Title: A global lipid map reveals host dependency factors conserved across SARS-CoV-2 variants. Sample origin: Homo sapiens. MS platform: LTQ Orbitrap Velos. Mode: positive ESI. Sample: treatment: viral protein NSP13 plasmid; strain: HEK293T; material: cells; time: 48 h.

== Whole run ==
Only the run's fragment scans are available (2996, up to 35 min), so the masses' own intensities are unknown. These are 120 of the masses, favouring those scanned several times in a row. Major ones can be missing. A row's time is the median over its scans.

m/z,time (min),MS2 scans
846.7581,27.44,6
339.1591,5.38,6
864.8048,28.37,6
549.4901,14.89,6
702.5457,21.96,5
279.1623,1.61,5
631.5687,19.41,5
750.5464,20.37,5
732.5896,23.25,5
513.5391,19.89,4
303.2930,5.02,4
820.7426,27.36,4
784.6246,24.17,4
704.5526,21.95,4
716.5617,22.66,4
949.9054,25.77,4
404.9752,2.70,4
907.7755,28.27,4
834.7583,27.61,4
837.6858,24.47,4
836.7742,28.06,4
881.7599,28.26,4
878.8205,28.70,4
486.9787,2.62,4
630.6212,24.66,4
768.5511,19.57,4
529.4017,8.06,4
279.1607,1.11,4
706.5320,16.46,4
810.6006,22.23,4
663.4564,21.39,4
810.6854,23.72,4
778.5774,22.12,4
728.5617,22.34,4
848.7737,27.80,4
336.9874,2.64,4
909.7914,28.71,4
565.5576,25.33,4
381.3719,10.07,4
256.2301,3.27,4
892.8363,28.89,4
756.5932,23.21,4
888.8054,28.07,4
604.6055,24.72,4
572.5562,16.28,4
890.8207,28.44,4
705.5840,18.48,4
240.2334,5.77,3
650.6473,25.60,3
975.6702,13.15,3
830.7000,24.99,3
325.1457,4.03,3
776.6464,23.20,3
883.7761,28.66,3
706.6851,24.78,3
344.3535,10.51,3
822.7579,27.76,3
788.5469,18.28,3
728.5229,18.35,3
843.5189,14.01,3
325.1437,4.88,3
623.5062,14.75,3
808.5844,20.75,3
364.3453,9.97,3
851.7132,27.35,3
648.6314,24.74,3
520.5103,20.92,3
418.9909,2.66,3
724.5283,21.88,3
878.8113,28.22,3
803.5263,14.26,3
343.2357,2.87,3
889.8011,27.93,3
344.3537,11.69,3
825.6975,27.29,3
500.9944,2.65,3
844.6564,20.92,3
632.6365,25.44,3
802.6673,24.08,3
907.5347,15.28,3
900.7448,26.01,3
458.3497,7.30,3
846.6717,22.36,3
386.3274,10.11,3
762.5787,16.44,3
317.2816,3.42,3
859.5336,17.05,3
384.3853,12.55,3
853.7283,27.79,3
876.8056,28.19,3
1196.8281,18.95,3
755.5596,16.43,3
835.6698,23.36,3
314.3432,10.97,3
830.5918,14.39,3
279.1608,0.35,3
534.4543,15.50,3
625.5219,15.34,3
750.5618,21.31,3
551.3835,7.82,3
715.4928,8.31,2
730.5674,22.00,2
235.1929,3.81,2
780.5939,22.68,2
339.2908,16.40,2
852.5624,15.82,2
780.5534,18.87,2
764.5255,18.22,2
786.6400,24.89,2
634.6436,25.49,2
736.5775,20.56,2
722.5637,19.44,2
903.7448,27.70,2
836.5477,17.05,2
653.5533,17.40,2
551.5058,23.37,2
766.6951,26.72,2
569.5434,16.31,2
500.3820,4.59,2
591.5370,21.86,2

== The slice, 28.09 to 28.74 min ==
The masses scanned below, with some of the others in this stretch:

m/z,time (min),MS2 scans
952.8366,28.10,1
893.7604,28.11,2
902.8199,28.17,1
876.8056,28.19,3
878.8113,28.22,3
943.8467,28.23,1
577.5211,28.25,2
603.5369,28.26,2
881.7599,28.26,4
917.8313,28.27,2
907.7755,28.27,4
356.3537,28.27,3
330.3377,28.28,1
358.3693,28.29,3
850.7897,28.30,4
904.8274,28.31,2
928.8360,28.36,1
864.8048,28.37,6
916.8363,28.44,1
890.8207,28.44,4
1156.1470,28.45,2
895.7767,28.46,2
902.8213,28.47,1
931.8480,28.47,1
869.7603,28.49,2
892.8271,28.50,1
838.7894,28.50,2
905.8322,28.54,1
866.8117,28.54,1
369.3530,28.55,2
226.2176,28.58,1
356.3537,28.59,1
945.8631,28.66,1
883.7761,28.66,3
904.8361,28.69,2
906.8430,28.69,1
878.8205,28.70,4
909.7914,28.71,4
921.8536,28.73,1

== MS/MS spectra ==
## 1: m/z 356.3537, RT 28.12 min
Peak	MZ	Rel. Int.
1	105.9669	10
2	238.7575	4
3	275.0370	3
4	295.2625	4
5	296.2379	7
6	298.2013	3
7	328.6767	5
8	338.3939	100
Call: The ion is C22H46NO2+. Some main peaks are unassigned, so the spectrum may be mixed.

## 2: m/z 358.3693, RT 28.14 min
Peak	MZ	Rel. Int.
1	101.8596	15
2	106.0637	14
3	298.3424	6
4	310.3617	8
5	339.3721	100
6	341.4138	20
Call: Ion formula probably C22H48NO2+.

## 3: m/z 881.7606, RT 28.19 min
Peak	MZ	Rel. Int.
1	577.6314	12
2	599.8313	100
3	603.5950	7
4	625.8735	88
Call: The ion is C55H102NaO6+. This scan alone may not settle the call. Some main peaks are unassigned, so the spectrum may be mixed.

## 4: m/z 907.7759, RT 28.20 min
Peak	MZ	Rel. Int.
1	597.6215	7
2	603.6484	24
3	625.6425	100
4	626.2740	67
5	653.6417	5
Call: Ion formula probably C57H104NaO6+.

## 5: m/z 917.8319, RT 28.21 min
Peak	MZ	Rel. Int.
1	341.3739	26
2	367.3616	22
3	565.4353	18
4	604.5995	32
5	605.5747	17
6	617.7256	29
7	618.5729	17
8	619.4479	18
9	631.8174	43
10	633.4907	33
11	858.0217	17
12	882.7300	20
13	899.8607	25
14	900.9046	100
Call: Ion formula probably C57H109N2O6+. Another ion of the same compound would help confirm this.

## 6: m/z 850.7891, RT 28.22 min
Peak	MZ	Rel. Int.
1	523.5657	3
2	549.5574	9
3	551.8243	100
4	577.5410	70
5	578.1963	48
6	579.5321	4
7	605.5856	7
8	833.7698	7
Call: Ion formula probably C53H104NO6+. Some main peaks are unassigned, so the spectrum may be mixed.

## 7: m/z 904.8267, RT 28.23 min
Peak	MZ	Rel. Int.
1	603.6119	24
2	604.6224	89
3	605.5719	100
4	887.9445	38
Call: The ion is C57H108NO6+. What was isolated is the M+2 isotope of that ion.

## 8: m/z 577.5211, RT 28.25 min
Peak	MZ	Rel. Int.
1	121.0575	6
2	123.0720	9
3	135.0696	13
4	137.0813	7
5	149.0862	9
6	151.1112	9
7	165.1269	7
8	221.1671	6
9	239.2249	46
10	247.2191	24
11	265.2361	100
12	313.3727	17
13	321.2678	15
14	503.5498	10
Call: The ion is C37H69O4+. This scan alone may not settle the call. Some main peaks are unassigned, so the spectrum may be mixed.

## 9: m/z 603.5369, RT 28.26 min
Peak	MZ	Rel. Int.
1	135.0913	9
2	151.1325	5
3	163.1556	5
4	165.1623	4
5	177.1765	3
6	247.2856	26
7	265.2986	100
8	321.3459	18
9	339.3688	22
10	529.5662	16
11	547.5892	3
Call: The ion is C39H71O4+. This scan alone may not settle the call. Some main peaks are unassigned, so the spectrum may be mixed.

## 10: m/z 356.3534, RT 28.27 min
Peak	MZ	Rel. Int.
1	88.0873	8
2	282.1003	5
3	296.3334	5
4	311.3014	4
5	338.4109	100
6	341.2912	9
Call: Ion formula probably C22H46NO2+. Some main peaks are unassigned, so the spectrum may be mixed.

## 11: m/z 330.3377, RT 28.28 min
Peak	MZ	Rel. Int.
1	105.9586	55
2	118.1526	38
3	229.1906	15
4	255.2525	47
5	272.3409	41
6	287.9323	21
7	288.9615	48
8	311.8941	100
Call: Ion formula probably C20H44NO2+. Some main peaks are unassigned, so the spectrum may be mixed.

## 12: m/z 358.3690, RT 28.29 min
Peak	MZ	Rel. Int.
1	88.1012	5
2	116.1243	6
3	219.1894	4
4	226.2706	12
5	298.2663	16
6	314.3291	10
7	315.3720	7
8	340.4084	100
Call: Ion formula probably C22H48NO2+.

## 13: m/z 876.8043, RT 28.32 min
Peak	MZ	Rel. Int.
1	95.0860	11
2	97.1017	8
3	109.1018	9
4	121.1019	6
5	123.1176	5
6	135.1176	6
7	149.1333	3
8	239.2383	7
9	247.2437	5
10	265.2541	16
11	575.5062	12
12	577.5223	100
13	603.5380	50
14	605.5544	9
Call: [M+NH4]+ of TG 52:2, C55H102O6 (rule-based lipid annotation). Only the total of carbons and double bonds is known.
Peak assignments:
  95.0860: C7H11+
  97.1017: C7H13+
  109.1018: C8H13+
  121.1019: C9H13+
  123.1176: C9H15+
  135.1176: C10H15+
  239.2383: C16H31O+
  247.2437: C18H31+
  265.2541: C18H33O+
  575.5062: C37H67O4+
  577.5223: C37H69O4+
  603.5380: C39H71O4+
  605.5544: C39H73O4+

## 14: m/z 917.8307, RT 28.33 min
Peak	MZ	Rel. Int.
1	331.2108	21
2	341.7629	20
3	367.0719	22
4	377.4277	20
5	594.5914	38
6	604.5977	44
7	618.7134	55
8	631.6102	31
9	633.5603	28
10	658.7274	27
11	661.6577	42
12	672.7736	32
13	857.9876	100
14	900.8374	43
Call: Ion formula probably C57H109N2O6+. Another ion of the same compound would help confirm this.

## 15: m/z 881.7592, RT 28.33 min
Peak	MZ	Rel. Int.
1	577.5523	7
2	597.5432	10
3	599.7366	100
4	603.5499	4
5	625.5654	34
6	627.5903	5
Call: Comes out with scan 13, and the two masses fit one molecule, C55H102O6, as [M+NH4]+ there and [M+Na]+ here. That would make the ion C55H102NaO6+.

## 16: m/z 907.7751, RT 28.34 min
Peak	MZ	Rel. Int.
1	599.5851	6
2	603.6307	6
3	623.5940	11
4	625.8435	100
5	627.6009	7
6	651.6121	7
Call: The ion is C57H104NaO6+. This scan alone may not settle the call. Some main peaks are unassigned, so the spectrum may be mixed.

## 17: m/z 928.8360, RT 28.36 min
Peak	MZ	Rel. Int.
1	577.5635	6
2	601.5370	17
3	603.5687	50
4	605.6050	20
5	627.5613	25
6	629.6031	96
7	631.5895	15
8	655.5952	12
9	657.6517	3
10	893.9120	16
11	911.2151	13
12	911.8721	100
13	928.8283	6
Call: The ion is C59H110NO6+. This scan alone may not settle the call.

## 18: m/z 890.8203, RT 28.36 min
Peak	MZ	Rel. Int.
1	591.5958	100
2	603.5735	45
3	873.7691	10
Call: Ion formula probably C56H108NO6+. This scan alone may not settle the call. Confidence 0.78.
Peak assignments:
  603.5735: C40H75O3+

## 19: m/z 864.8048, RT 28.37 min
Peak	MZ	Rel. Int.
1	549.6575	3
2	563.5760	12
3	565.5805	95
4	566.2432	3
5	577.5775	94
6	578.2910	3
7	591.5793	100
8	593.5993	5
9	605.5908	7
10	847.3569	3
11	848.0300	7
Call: Ion formula probably C54H106NO6+. This scan alone may not settle the call.

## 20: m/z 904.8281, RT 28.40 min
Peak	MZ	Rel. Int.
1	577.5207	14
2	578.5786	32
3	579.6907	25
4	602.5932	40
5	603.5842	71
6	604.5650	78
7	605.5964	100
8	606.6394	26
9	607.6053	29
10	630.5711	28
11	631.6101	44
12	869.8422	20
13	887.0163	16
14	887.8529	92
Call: Ion formula probably C57H108NO6+. What was isolated is the M+2 isotope of that ion.

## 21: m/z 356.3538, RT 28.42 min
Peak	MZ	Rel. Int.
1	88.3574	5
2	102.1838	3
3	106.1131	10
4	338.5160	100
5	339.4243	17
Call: Ion formula probably C22H46NO2+. This scan alone may not settle the call. Some main peaks are unassigned, so the spectrum may be mixed.

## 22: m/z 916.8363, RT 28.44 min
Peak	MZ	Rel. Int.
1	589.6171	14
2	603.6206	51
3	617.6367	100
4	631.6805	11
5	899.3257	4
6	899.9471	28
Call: Ion formula probably C58H110NO6+.

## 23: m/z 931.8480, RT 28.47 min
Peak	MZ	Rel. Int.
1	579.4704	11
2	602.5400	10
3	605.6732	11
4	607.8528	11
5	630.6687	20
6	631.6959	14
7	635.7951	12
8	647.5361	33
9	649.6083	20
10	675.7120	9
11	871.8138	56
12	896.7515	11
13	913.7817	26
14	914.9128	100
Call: Ion formula probably C58H111N2O6+. Another ion of the same compound would help confirm this.

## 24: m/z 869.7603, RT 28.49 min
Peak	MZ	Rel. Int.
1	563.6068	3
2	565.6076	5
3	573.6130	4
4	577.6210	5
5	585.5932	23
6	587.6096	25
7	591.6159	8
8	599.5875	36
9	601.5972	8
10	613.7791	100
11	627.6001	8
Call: The ion is C54H102NaO6+. This scan alone may not settle the call. Some main peaks are unassigned, so the spectrum may be mixed.

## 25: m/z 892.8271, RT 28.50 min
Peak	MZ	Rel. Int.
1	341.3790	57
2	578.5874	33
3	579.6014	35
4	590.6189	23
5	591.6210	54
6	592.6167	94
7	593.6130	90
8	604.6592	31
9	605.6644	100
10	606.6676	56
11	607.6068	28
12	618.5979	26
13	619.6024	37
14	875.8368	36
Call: The ion is C56H108NO6+. What was isolated is the M+2 isotope of that ion.

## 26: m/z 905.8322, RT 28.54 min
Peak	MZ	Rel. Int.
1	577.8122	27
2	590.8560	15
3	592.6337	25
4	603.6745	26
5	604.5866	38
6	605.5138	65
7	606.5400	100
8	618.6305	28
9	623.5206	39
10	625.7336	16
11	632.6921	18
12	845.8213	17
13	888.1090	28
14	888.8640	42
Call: Ion formula probably C56H109N2O6+. Another ion of the same compound would help confirm this.

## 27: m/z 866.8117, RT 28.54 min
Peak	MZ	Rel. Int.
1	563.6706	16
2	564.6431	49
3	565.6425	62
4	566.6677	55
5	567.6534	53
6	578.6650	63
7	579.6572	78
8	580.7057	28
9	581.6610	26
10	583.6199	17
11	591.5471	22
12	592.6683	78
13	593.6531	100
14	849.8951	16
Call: Ion formula probably C54H106NO6+. What was isolated is the M+2 isotope of that ion.

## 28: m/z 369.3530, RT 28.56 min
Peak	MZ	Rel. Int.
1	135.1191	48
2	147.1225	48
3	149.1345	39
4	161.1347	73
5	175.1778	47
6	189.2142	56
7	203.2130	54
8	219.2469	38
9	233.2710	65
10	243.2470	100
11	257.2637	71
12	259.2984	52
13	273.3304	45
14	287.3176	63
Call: Ion formula probably C27H45+. This scan alone may not settle the call. Some main peaks are unassigned, so the spectrum may be mixed.

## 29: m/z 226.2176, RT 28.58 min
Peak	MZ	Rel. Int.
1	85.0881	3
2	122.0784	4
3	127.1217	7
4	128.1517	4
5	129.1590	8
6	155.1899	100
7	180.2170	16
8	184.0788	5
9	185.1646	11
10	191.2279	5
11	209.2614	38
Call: Ion formula probably C14H28NO+. This scan alone may not settle the call. Some main peaks are unassigned, so the spectrum may be mixed.

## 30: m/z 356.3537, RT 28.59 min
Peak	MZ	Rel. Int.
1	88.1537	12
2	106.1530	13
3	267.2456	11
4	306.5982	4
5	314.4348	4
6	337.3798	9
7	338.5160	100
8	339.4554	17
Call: The ion is C22H46NO2+. This scan alone may not settle the call. Some main peaks are unassigned, so the spectrum may be mixed.

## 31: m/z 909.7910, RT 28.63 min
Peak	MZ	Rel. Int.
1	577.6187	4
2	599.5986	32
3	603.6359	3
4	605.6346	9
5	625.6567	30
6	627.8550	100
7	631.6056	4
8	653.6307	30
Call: The ion is C57H106NaO6+. This scan alone may not settle the call.

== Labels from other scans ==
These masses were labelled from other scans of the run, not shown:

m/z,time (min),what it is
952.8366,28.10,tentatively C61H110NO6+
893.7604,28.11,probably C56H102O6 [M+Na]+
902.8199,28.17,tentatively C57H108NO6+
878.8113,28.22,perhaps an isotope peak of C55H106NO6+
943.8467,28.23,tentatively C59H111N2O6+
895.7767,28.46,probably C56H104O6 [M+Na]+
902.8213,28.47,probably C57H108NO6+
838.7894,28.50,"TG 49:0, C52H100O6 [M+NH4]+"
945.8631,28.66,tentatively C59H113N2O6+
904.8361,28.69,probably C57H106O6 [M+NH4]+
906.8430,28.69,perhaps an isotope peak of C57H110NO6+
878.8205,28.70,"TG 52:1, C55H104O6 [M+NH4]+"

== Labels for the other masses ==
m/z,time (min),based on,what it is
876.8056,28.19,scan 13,"TG 52:2, C55H102O6 [M+NH4]+"
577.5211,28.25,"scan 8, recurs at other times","probably C37H69O4+ (the spectrum may be mixed) (perhaps background, or a peak's tail)"
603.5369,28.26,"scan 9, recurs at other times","probably C39H71O4+ (the spectrum may be mixed) (perhaps background, or a peak's tail)"
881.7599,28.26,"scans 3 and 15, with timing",probably [M+Na]+ of the molecule that gives 876.8056 (TG 52:2)
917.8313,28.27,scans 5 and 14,tentatively C57H109N2O6+
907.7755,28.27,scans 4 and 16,tentatively C57H104NaO6+
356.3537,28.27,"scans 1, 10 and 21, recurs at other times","probably C22H46NO2+ (the spectrum may be mixed) (perhaps background, or a peak's tail)"
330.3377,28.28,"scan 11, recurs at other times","tentatively C20H44NO2+ (the spectrum may be mixed) (perhaps background, or a peak's tail)"
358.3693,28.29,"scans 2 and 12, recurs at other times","tentatively C22H48NO2+ (perhaps background, or a peak's tail)"
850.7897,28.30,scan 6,tentatively C53H104NO6+ (the spectrum may be mixed)
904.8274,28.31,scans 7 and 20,perhaps an isotope peak of C57H108NO6+
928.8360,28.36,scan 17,probably C59H110NO6+
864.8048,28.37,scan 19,tentatively C54H106NO6+
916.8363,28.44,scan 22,tentatively C58H110NO6+
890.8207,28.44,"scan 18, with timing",probably [M+NH4]+ of the molecule that gives 895.7767 (C56H104O6)
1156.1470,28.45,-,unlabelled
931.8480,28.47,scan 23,tentatively C58H111N2O6+
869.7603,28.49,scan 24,probably C54H102NaO6+ (the spectrum may be mixed)
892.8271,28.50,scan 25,perhaps an isotope peak of C56H108NO6+
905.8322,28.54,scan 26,tentatively C56H109N2O6+
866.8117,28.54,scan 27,perhaps an isotope peak of C54H106NO6+
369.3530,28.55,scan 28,tentatively C27H45+ (the spectrum may be mixed)
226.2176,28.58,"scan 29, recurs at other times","tentatively C14H28NO+ (the spectrum may be mixed) (perhaps background, or a peak's tail)"
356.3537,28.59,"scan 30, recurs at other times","probably C22H46NO2+ (the spectrum may be mixed) (perhaps background, or a peak's tail)"
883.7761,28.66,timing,probably [M+Na]+ of the molecule that gives 878.8205 (TG 52:1)
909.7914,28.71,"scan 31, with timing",probably [M+Na]+ of the molecule that gives 904.8361 (C57H106O6)
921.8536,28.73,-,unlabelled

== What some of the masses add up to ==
- At 28.19 min, 2 masses probably come from one molecule, TG 52:2 (C55H102O6): 876.8056 [M+NH4]+ and 881.7599 [M+Na]+.
- At 28.46 min, 2 masses probably come from one molecule, C56H104O6: 895.7767 [M+Na]+ and 890.8207 [M+NH4]+.
- At 28.69 min, 2 masses probably come from one molecule, C57H106O6: 904.8361 [M+NH4]+ and 909.7914 [M+Na]+.
- At 28.70 min, 2 masses probably come from one molecule, TG 52:1 (C55H104O6): 878.8205 [M+NH4]+ and 883.7761 [M+Na]+.